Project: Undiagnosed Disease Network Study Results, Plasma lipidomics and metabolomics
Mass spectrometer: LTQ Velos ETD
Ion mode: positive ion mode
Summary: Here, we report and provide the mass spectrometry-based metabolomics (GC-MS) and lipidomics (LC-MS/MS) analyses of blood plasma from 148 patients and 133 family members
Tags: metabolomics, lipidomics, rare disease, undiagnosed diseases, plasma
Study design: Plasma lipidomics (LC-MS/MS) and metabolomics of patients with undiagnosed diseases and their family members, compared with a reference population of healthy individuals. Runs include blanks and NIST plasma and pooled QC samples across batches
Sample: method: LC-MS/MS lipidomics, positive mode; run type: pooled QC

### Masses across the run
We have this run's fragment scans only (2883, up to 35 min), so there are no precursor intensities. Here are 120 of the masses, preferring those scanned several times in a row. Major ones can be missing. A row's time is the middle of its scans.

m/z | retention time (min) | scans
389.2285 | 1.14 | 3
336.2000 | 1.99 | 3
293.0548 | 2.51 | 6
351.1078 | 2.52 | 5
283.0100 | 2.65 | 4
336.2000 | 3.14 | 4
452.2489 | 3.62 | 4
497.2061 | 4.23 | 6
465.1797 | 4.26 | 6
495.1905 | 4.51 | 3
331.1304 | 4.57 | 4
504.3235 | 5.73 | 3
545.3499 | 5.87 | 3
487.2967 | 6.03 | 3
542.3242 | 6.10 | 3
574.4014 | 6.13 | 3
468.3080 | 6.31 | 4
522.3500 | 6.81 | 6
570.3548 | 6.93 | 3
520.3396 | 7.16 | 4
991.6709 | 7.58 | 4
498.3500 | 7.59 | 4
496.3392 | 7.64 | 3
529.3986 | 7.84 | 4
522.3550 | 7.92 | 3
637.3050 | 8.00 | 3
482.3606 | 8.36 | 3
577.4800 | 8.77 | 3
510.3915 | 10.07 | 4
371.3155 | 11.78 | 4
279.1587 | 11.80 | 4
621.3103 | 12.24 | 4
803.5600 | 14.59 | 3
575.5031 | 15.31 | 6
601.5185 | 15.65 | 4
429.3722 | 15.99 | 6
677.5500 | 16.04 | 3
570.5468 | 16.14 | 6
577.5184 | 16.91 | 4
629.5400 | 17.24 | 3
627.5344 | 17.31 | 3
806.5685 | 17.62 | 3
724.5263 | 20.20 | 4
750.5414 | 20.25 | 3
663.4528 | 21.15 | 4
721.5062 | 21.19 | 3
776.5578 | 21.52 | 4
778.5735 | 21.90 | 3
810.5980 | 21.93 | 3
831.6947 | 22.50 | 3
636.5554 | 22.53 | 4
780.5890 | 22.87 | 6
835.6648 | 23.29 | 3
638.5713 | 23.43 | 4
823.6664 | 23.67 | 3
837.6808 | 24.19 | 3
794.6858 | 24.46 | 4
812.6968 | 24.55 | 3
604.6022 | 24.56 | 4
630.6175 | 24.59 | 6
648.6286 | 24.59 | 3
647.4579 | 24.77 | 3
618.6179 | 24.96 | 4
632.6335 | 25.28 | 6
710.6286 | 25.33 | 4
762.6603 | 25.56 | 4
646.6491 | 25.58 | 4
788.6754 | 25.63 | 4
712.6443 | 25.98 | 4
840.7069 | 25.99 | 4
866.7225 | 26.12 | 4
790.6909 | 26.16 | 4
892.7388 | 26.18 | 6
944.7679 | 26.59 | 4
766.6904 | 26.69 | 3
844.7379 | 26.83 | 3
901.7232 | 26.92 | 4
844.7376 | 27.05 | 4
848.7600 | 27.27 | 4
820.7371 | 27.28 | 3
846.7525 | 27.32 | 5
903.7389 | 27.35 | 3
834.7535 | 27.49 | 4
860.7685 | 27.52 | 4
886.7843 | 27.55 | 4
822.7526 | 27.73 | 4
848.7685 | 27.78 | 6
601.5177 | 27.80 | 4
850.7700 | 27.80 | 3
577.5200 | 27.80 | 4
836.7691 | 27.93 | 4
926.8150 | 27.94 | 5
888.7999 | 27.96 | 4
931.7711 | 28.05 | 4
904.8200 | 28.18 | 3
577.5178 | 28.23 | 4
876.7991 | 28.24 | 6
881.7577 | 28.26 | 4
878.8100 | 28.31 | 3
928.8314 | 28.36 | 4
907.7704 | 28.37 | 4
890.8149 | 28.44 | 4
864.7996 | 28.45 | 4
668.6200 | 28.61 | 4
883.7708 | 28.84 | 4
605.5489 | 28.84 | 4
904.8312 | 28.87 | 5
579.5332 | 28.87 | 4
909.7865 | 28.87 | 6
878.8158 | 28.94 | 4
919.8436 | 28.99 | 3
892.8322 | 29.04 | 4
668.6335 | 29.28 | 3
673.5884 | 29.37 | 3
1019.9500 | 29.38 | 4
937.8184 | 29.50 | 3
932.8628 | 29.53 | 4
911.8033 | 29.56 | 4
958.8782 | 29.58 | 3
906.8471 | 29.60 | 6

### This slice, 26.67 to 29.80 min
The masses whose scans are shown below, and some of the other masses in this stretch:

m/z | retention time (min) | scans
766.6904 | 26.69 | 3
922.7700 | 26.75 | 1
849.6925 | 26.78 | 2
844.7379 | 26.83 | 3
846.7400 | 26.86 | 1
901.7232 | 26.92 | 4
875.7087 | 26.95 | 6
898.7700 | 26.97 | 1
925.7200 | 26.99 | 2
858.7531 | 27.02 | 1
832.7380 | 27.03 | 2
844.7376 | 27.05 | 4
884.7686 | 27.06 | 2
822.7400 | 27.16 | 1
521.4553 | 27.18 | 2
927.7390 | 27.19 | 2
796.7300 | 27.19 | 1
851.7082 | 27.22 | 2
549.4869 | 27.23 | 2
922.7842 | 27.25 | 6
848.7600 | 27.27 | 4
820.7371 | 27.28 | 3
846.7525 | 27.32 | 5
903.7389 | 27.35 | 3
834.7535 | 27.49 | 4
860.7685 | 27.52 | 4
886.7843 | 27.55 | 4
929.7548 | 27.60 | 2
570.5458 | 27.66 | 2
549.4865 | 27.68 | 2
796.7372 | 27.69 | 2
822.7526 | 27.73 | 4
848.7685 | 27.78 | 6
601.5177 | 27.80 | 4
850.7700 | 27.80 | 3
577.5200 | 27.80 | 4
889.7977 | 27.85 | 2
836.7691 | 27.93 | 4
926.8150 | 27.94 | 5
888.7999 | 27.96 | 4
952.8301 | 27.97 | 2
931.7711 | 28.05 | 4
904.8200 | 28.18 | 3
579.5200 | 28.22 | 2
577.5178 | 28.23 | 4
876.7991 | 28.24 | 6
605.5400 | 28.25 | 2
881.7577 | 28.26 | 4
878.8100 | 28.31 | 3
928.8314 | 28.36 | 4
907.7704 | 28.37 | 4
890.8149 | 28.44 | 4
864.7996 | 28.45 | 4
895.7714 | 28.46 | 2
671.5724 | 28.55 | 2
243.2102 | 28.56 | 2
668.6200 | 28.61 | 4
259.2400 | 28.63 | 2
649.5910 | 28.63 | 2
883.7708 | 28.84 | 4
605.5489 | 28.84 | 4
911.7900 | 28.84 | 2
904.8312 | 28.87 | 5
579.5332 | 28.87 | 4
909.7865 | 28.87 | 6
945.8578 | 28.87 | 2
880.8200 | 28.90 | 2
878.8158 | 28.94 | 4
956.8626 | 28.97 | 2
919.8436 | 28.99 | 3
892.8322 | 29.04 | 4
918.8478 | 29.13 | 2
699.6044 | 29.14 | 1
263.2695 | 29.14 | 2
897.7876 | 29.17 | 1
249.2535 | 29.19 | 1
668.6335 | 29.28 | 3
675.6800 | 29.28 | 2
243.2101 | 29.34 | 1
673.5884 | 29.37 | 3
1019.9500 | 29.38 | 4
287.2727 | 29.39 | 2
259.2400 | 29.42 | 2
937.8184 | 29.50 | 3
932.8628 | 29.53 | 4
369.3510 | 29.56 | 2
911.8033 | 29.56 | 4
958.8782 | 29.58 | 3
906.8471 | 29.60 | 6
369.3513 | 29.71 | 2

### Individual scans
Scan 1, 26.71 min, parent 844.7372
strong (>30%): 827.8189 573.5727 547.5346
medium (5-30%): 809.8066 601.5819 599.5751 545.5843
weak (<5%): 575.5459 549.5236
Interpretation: The ion is C53H98NO6+. This scan alone may not settle the call.

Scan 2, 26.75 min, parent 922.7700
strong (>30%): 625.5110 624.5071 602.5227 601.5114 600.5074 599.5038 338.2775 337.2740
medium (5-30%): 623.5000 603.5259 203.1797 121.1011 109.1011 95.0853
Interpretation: By mass alone: 121.1011 C9H13+, 109.1011 C8H13+, 95.0853 C7H11+. No confident formula. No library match.

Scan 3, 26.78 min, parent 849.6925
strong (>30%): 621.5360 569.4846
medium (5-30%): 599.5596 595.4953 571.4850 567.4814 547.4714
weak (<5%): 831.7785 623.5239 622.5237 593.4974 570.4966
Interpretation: The ion is C53H94NaO6+. This scan alone may not settle the call.

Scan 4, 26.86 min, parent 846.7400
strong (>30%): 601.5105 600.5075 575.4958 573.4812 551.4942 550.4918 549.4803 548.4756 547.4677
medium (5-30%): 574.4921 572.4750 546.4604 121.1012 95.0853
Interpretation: By mass alone: 121.1012 C9H13+, 95.0853 C7H11+. No confident formula. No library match.

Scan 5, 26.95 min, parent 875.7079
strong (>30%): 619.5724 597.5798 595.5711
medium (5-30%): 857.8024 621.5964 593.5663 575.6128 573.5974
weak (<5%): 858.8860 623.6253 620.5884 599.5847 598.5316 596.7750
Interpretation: The ion is C55H96NaO6+. This scan alone may not settle the call.

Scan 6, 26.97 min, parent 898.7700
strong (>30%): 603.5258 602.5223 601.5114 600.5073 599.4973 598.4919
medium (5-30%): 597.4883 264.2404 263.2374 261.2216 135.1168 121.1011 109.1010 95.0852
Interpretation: By mass alone: 135.1168 C10H15+, 121.1011 C9H13+, 109.1010 C8H13+, 95.0852 C7H11+. No confident formula. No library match.

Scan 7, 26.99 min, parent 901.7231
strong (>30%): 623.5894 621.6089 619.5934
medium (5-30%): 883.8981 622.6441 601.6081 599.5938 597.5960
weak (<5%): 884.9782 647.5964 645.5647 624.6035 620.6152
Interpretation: The ion is C57H98NaO6+. This scan alone may not settle the call.

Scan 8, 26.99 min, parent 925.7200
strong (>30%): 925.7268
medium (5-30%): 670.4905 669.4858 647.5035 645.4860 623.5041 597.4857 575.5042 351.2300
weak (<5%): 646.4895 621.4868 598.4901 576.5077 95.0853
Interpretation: C59H98NaO6+; most likely C59H98O6 as [M+Na]+. No structure assigned. (p = 0.97). Class: Glycerolipids.
Assigned peaks: 95.0853 C7H11+ | 351.2300 C22H32NaO2+ | 575.5042 C37H67O4+ | 623.5041 C41H67O4+ | 647.5035 C43H67O4+ | 669.4858 C43H66NaO4+ | 925.7268 C59H98NaO6+ (precursor)

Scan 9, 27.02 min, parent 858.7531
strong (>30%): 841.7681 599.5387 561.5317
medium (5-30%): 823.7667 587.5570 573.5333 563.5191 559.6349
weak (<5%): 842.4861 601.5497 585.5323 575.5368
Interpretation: Ion formula probably C54H100NO6+.

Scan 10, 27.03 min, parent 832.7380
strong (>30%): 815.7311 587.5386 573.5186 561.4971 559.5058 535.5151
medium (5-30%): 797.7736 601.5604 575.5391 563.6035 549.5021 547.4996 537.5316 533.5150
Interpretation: Ion formula probably C52H98NO6+.

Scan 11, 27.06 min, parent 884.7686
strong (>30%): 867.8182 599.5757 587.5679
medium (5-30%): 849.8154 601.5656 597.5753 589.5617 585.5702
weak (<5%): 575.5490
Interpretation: Ion formula probably C56H102NO6+. This scan alone may not settle the call.

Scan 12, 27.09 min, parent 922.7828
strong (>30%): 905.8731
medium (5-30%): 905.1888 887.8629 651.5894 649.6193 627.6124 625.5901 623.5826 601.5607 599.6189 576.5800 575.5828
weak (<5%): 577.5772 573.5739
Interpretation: The ion is C59H104NO6+. This scan alone may not settle the call.

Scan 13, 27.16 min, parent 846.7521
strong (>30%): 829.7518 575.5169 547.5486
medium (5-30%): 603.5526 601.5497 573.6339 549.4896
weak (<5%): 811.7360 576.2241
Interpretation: Ion formula probably C53H100NO6+.

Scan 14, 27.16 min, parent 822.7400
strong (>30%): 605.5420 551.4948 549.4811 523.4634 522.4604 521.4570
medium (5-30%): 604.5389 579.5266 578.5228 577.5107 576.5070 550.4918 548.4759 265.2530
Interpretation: No confident formula. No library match.

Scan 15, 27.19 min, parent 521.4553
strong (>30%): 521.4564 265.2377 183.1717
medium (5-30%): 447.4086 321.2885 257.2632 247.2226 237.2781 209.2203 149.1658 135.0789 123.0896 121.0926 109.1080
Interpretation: The ion is C33H61O4+. This scan alone may not settle the call. Some main peaks are unassigned, so the spectrum may be mixed.

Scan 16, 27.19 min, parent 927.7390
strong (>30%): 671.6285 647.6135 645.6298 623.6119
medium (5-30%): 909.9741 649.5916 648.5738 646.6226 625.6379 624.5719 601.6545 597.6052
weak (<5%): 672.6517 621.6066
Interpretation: C59H100NaO6+; most likely C59H100O6 as [M+Na]+. No structure assigned. (p = 0.90). Class: Glycerolipids. This scan alone may not settle the call.
Assigned peaks: 647.6135 C46H79O+ | 649.5916 C45H77O2+

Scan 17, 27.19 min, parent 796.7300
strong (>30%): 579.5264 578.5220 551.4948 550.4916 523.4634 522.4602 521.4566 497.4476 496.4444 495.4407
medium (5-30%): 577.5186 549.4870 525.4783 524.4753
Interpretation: No confident formula. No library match.

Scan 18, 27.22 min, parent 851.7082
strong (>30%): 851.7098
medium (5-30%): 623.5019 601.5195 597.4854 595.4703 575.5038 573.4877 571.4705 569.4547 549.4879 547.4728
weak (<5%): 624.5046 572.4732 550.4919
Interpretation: C53H96NaO6+; most likely C53H96O6 as [M+Na]+. No structure assigned. (p = 0.97). Class: Glycerolipids.
Assigned peaks: 547.4728 C35H63O4+ | 549.4879 C35H65O4+ | 573.4877 C37H65O4+ | 575.5038 C37H67O4+ | 595.4703 C37H64NaO4+ | 597.4854 C37H66NaO4+ | 601.5195 C39H69O4+ | 623.5019 C39H68NaO4+ | 851.7098 C53H96NaO6+ (precursor)

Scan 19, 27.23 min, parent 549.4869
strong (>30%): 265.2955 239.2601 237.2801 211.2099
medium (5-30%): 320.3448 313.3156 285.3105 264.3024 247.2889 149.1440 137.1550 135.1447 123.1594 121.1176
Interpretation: The ion is C35H65O4+. This scan alone may not settle the call. Some main peaks are unassigned, so the spectrum may be mixed.

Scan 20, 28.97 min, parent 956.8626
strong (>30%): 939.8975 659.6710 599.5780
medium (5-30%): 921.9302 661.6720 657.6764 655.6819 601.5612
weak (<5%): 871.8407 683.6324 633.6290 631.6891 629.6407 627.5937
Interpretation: Ion formula probably C61H114NO6+. (p = 0.84). Class: Glycerolipids.
Assigned peaks: 599.5780 C41H75O2+ | 659.6710 C45H87O2+

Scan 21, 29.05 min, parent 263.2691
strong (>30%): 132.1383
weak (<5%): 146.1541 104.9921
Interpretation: Ion formula probably C14H35N2O2+. (p = 0.74).
Assigned peaks: 132.1383 C7H18NO+

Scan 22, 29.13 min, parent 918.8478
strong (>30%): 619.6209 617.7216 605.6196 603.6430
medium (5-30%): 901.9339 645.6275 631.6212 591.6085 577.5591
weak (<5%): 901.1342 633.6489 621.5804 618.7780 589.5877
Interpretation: The ion is C58H112NO6+. This scan alone may not settle the call.

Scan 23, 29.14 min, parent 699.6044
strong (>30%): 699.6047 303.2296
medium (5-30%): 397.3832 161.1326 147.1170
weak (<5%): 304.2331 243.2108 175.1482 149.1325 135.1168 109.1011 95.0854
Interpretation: [M+Na]+ of C47H80O2; probably SE 29:1/18:2, CCCCCC=CCC=CCCCCCCCC(=O)OC1CCC2(C)C(=CCC3C2CCC2(C)C(C(C)CCC(CC)C(C)C)CCC32)C1 or a near isomer. (p = 0.79). Class: Steroids and steroid derivatives.
Assigned peaks: 147.1170 C11H15+ | 161.1326 C12H17+ | 303.2296 C18H32NaO2+ | 397.3832 C29H49+ | 699.6047 C47H80NaO2+ (precursor)

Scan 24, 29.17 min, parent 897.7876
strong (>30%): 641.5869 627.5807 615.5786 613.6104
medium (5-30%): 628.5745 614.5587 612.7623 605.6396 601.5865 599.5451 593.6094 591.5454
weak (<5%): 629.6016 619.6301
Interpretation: Ion formula probably C56H106NaO6+. This scan alone may not settle the call.

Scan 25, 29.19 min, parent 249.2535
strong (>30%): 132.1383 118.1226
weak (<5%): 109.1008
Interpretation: By mass alone: 132.1383 C7H18NO+, 118.1226 C6H16NO+. No confident formula. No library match.

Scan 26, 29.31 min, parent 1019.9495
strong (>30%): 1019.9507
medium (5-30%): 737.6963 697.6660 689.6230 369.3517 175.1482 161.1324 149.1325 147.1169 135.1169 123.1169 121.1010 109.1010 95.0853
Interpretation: C72H123O2+; most likely C72H122O2 as [M+H]+. No structure assigned. This scan alone may not settle the call. (p = 0.71).
Assigned peaks: 95.0853 C7H11+ | 109.1010 C8H13+ | 121.1010 C9H13+ | 123.1169 C9H15+ | 135.1169 C10H15+ | 147.1169 C11H15+ | 149.1325 C11H17+ | 161.1324 C12H17+ | 175.1482 C13H19+ | 369.3517 C27H45+ | 689.6230 C48H81O2+ | 697.6660 C51H85+ | 737.6963 C54H89+ | 1019.9507 C72H123O2+ (precursor)
Chance of each structure for C72H122O2 [M+H]+: 0.25 CC(C)CCCC(C)C1CCC2C3CC=C4CC(CCCCCCCCC=CCCCCCCCC(=O)OC5CCC6(C)C(=CCC7C6CCC6(C)C(C(C)CCCC(C)C)CCC76)C5)CCC4(C)C3CCC12C | 0.75 something else

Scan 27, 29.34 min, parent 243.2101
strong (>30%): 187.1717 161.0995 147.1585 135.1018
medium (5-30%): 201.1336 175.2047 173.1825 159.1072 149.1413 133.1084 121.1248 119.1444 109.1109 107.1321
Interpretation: The ion is C18H27+. This scan alone may not settle the call. Some main peaks are unassigned, so the spectrum may be mixed.

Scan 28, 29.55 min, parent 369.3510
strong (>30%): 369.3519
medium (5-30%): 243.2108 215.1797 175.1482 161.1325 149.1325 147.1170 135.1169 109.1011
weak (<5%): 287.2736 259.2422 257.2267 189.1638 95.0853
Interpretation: The ion is C27H45+. (p = 1.00). Class: Steroids and steroid derivatives.
Assigned peaks: 95.0853 C7H11+ | 109.1011 C8H13+ | 135.1169 C10H15+ | 147.1170 C11H15+ | 149.1325 C11H17+ | 161.1325 C12H17+ | 175.1482 C13H19+ | 189.1638 C14H21+ | 215.1797 C16H23+ | 243.2108 C18H27+ | 257.2267 C19H29+ | 259.2422 C19H31+ | 287.2736 C21H35+ loss of C6H10 | 369.3519 C27H45+ (precursor)

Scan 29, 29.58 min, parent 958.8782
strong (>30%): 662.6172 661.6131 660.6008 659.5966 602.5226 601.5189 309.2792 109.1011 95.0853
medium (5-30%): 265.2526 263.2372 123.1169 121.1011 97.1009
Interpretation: [M+NH4]+ of TG 58:3, C61H112O6 (rule-based lipid annotation). Sum composition; the individual chains are not resolved.
Assigned peaks: 95.0853 C7H11+ | 97.1009 C7H13+ | 109.1011 C8H13+ | 121.1011 C9H13+ | 123.1169 C9H15+ | 263.2372 C18H31O+ | 265.2526 C18H33O+ | 309.2792 C20H37O2+ | 601.5189 C39H69O4+ | 659.5966 C43H79O4+ | 661.6131 C43H81O4+

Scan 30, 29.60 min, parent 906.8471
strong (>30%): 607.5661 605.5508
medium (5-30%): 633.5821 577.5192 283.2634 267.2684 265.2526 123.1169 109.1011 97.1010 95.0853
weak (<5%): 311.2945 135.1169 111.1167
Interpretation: triacylglycerol; TG 54:1; C57H108O6; [M+NH4]+.
Assigned peaks: 95.0853 C7H11+ | 97.1010 C7H13+ | 109.1011 C8H13+ | 111.1167 C8H15+ | 123.1169 C9H15+ | 135.1169 C10H15+ | 265.2526 C18H33O+ | 267.2684 C18H35O+ | 283.2634 C18H35O2+ | 577.5192 C37H69O4+ | 605.5508 C39H73O4+ | 607.5661 C39H75O4+ | 633.5821 C41H77O4+

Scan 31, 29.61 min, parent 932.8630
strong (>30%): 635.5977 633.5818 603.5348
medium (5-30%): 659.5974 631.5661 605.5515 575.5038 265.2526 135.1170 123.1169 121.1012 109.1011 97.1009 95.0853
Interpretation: [M+NH4]+ of TG 56:2, C59H110O6 (rule-based lipid annotation).
Assigned peaks: 95.0853 C7H11+ | 97.1009 C7H13+ | 109.1011 C8H13+ | 121.1012 C9H13+ | 123.1169 C9H15+ | 135.1170 C10H15+ | 265.2526 C18H33O+ | 575.5038 C37H67O4+ | 603.5348 C39H71O4+ | 605.5515 C39H73O4+ | 631.5661 C41H75O4+ | 633.5818 C41H77O4+ | 635.5977 C41H79O4+ | 659.5974 C43H79O4+

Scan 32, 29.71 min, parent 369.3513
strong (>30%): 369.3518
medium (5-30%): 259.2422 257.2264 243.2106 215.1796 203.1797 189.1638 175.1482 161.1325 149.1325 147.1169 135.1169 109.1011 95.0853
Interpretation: The ion is C27H45+. (p = 1.00). Class: Steroids and steroid derivatives.
Assigned peaks: 95.0853 C7H11+ | 109.1011 C8H13+ | 135.1169 C10H15+ | 147.1169 C11H15+ | 149.1325 C11H17+ | 161.1325 C12H17+ | 175.1482 C13H19+ | 189.1638 C14H21+ | 203.1797 C15H23+ | 215.1796 C16H23+ | 243.2106 C18H27+ | 257.2264 C19H29+ | 259.2422 C19H31+ | 369.3518 C27H45+ (precursor)

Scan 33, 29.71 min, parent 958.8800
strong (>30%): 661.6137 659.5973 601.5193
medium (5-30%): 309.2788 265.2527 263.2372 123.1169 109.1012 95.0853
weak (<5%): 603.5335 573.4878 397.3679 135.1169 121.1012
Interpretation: Lipid: TG 58:3 (C61H112O6, [M+NH4]+).
Assigned peaks: 95.0853 C7H11+ | 109.1012 C8H13+ | 121.1012 C9H13+ | 123.1169 C9H15+ | 135.1169 C10H15+ | 263.2372 C18H31O+ | 265.2527 C18H33O+ | 309.2788 C20H37O2+ | 397.3679 C25H49O3+ | 601.5193 C39H69O4+ | 603.5335 C39H71O4+ | 659.5973 C43H79O4+ | 661.6137 C43H81O4+

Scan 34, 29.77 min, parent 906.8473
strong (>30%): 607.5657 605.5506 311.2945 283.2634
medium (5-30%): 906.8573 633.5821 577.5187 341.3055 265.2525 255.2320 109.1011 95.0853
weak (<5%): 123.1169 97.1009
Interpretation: triacylglycerol; TG 54:1; C57H108O6; [M+NH4]+.
Assigned peaks: 95.0853 C7H11+ | 97.1009 C7H13+ | 109.1011 C8H13+ | 123.1169 C9H15+ | 255.2320 C16H31O2+ | 265.2525 C18H33O+ | 283.2634 C18H35O2+ | 311.2945 C20H39O2+ | 341.3055 C21H41O3+ | 577.5187 C37H69O4+ | 605.5506 C39H73O4+ | 607.5657 C39H75O4+ | 633.5821 C41H77O4+ | 906.8573 C57H112NO6+ (precursor)

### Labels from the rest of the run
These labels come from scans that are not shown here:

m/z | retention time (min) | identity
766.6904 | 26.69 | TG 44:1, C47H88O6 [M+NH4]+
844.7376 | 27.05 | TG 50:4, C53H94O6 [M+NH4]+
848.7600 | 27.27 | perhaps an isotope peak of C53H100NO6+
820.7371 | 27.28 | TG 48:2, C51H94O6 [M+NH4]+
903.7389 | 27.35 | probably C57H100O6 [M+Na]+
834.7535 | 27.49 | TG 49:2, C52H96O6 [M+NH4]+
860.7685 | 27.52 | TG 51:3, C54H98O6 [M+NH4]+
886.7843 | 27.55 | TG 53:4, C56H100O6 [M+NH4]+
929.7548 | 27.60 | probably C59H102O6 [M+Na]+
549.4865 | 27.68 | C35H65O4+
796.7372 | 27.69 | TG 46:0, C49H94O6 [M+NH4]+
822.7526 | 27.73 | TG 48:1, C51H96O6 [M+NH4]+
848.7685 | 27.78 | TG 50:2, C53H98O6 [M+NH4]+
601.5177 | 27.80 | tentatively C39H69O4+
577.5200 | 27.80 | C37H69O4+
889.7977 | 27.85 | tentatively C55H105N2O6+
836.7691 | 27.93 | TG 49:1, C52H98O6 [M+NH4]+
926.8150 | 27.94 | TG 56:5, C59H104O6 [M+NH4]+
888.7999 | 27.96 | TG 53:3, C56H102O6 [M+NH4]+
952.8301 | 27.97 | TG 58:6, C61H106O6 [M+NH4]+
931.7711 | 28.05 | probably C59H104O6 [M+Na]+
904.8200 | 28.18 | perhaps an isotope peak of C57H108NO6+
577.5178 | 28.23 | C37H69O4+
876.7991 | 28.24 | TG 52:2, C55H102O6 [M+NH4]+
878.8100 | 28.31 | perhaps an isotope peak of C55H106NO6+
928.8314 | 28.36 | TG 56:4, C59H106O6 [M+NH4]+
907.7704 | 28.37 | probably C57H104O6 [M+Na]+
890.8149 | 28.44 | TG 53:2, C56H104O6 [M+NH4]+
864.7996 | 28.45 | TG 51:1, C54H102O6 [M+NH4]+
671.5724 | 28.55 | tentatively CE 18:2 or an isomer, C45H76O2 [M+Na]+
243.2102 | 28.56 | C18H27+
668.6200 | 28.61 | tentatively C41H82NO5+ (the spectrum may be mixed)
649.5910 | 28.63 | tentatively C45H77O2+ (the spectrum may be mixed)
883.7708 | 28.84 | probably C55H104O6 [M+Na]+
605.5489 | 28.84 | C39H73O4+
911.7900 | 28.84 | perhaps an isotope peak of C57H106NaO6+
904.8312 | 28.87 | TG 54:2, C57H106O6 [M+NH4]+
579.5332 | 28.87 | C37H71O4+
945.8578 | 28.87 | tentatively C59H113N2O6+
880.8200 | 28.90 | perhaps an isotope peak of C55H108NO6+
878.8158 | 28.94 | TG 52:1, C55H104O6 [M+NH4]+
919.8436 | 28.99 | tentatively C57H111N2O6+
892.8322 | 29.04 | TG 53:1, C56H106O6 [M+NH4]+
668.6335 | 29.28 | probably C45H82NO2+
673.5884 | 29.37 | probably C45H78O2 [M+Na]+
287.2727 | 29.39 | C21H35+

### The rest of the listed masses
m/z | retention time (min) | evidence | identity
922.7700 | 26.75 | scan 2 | unlabelled
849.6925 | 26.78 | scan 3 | probably C53H94NaO6+
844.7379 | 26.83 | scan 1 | probably C53H98NO6+
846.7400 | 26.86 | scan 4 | unlabelled
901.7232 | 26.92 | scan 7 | probably C57H98NaO6+
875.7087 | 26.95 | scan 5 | probably C55H96NaO6+
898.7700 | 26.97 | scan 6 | unlabelled
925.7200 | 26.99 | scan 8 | probably C59H98O6 [M+Na]+
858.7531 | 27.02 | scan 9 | tentatively C54H100NO6+
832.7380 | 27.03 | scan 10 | tentatively C52H98NO6+
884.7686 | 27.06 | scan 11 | tentatively C56H102NO6+
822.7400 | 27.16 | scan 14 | unlabelled
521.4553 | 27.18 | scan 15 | probably C33H61O4+ (the spectrum may be mixed)
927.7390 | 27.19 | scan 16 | probably C59H100O6 [M+Na]+
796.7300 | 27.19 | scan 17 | unlabelled
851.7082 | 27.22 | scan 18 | probably C53H96O6 [M+Na]+
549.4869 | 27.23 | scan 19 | probably C35H65O4+ (the spectrum may be mixed)
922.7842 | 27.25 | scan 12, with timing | probably [M+NH4]+ of the molecule that gives 927.7390 (C59H100O6)
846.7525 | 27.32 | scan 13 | tentatively C53H100NO6+
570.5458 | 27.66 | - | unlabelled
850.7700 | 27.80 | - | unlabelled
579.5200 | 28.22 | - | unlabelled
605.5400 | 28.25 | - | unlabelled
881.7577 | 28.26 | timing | probably [M+Na]+ of the molecule that gives 876.7991 (TG 52:2)
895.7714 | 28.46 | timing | probably [M+Na]+ of the molecule that gives 890.8149 (TG 53:2)
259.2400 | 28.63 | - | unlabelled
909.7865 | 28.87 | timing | probably [M+Na]+ of the molecule that gives 904.8312 (TG 54:2)
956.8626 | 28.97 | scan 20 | tentatively C61H114NO6+
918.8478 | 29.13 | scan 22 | probably C58H112NO6+
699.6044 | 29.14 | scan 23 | likely SE 29:1/18:2 or an isomer, C47H80O2 [M+Na]+
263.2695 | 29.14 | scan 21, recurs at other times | tentatively C14H35N2O2+ (perhaps background, or a peak's tail)
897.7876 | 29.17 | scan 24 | tentatively C56H106NaO6+
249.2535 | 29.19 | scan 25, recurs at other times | unlabelled (perhaps background, or a peak's tail)
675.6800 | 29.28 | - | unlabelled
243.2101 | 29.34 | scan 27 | probably C18H27+ (the spectrum may be mixed)
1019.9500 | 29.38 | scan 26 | probably C72H122O2 [M+H]+
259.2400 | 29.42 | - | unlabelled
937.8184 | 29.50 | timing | probably [M+Na]+ of the molecule that gives 932.8628 (TG 56:2)
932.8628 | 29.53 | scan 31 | TG 56:2, C59H110O6 [M+NH4]+
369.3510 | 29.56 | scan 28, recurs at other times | C27H45+ (perhaps background, or a peak's tail)
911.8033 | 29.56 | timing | probably [M+Na]+ of the molecule that gives 906.8471 (TG 54:1)
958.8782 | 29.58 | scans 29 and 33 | TG 58:3, C61H112O6 [M+NH4]+
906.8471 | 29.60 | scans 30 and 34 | TG 54:1, C57H108O6 [M+NH4]+
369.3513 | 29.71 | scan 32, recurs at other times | C27H45+ (perhaps background, or a peak's tail)

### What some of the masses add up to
- At 27.19 min, 2 masses probably come from one molecule, C59H100O6: 927.7390 [M+Na]+ and 922.7842 [M+NH4]+.
- At 28.24 min, 2 masses probably come from one molecule, TG 52:2 (C55H102O6): 876.7991 [M+NH4]+ and 881.7577 [M+Na]+.
- At 28.44 min, 2 masses probably come from one molecule, TG 53:2 (C56H104O6): 890.8149 [M+NH4]+ and 895.7714 [M+Na]+.
- At 28.87 min, 2 masses probably come from one molecule, TG 54:2 (C57H106O6): 904.8312 [M+NH4]+ and 909.7865 [M+Na]+.
- At 29.53 min, 2 masses probably come from one molecule, TG 56:2 (C59H110O6): 932.8628 [M+NH4]+ and 937.8184 [M+Na]+.
- At 29.60 min, 2 masses probably come from one molecule, TG 54:1 (C57H108O6): 906.8471 [M+NH4]+ and 911.8033 [M+Na]+.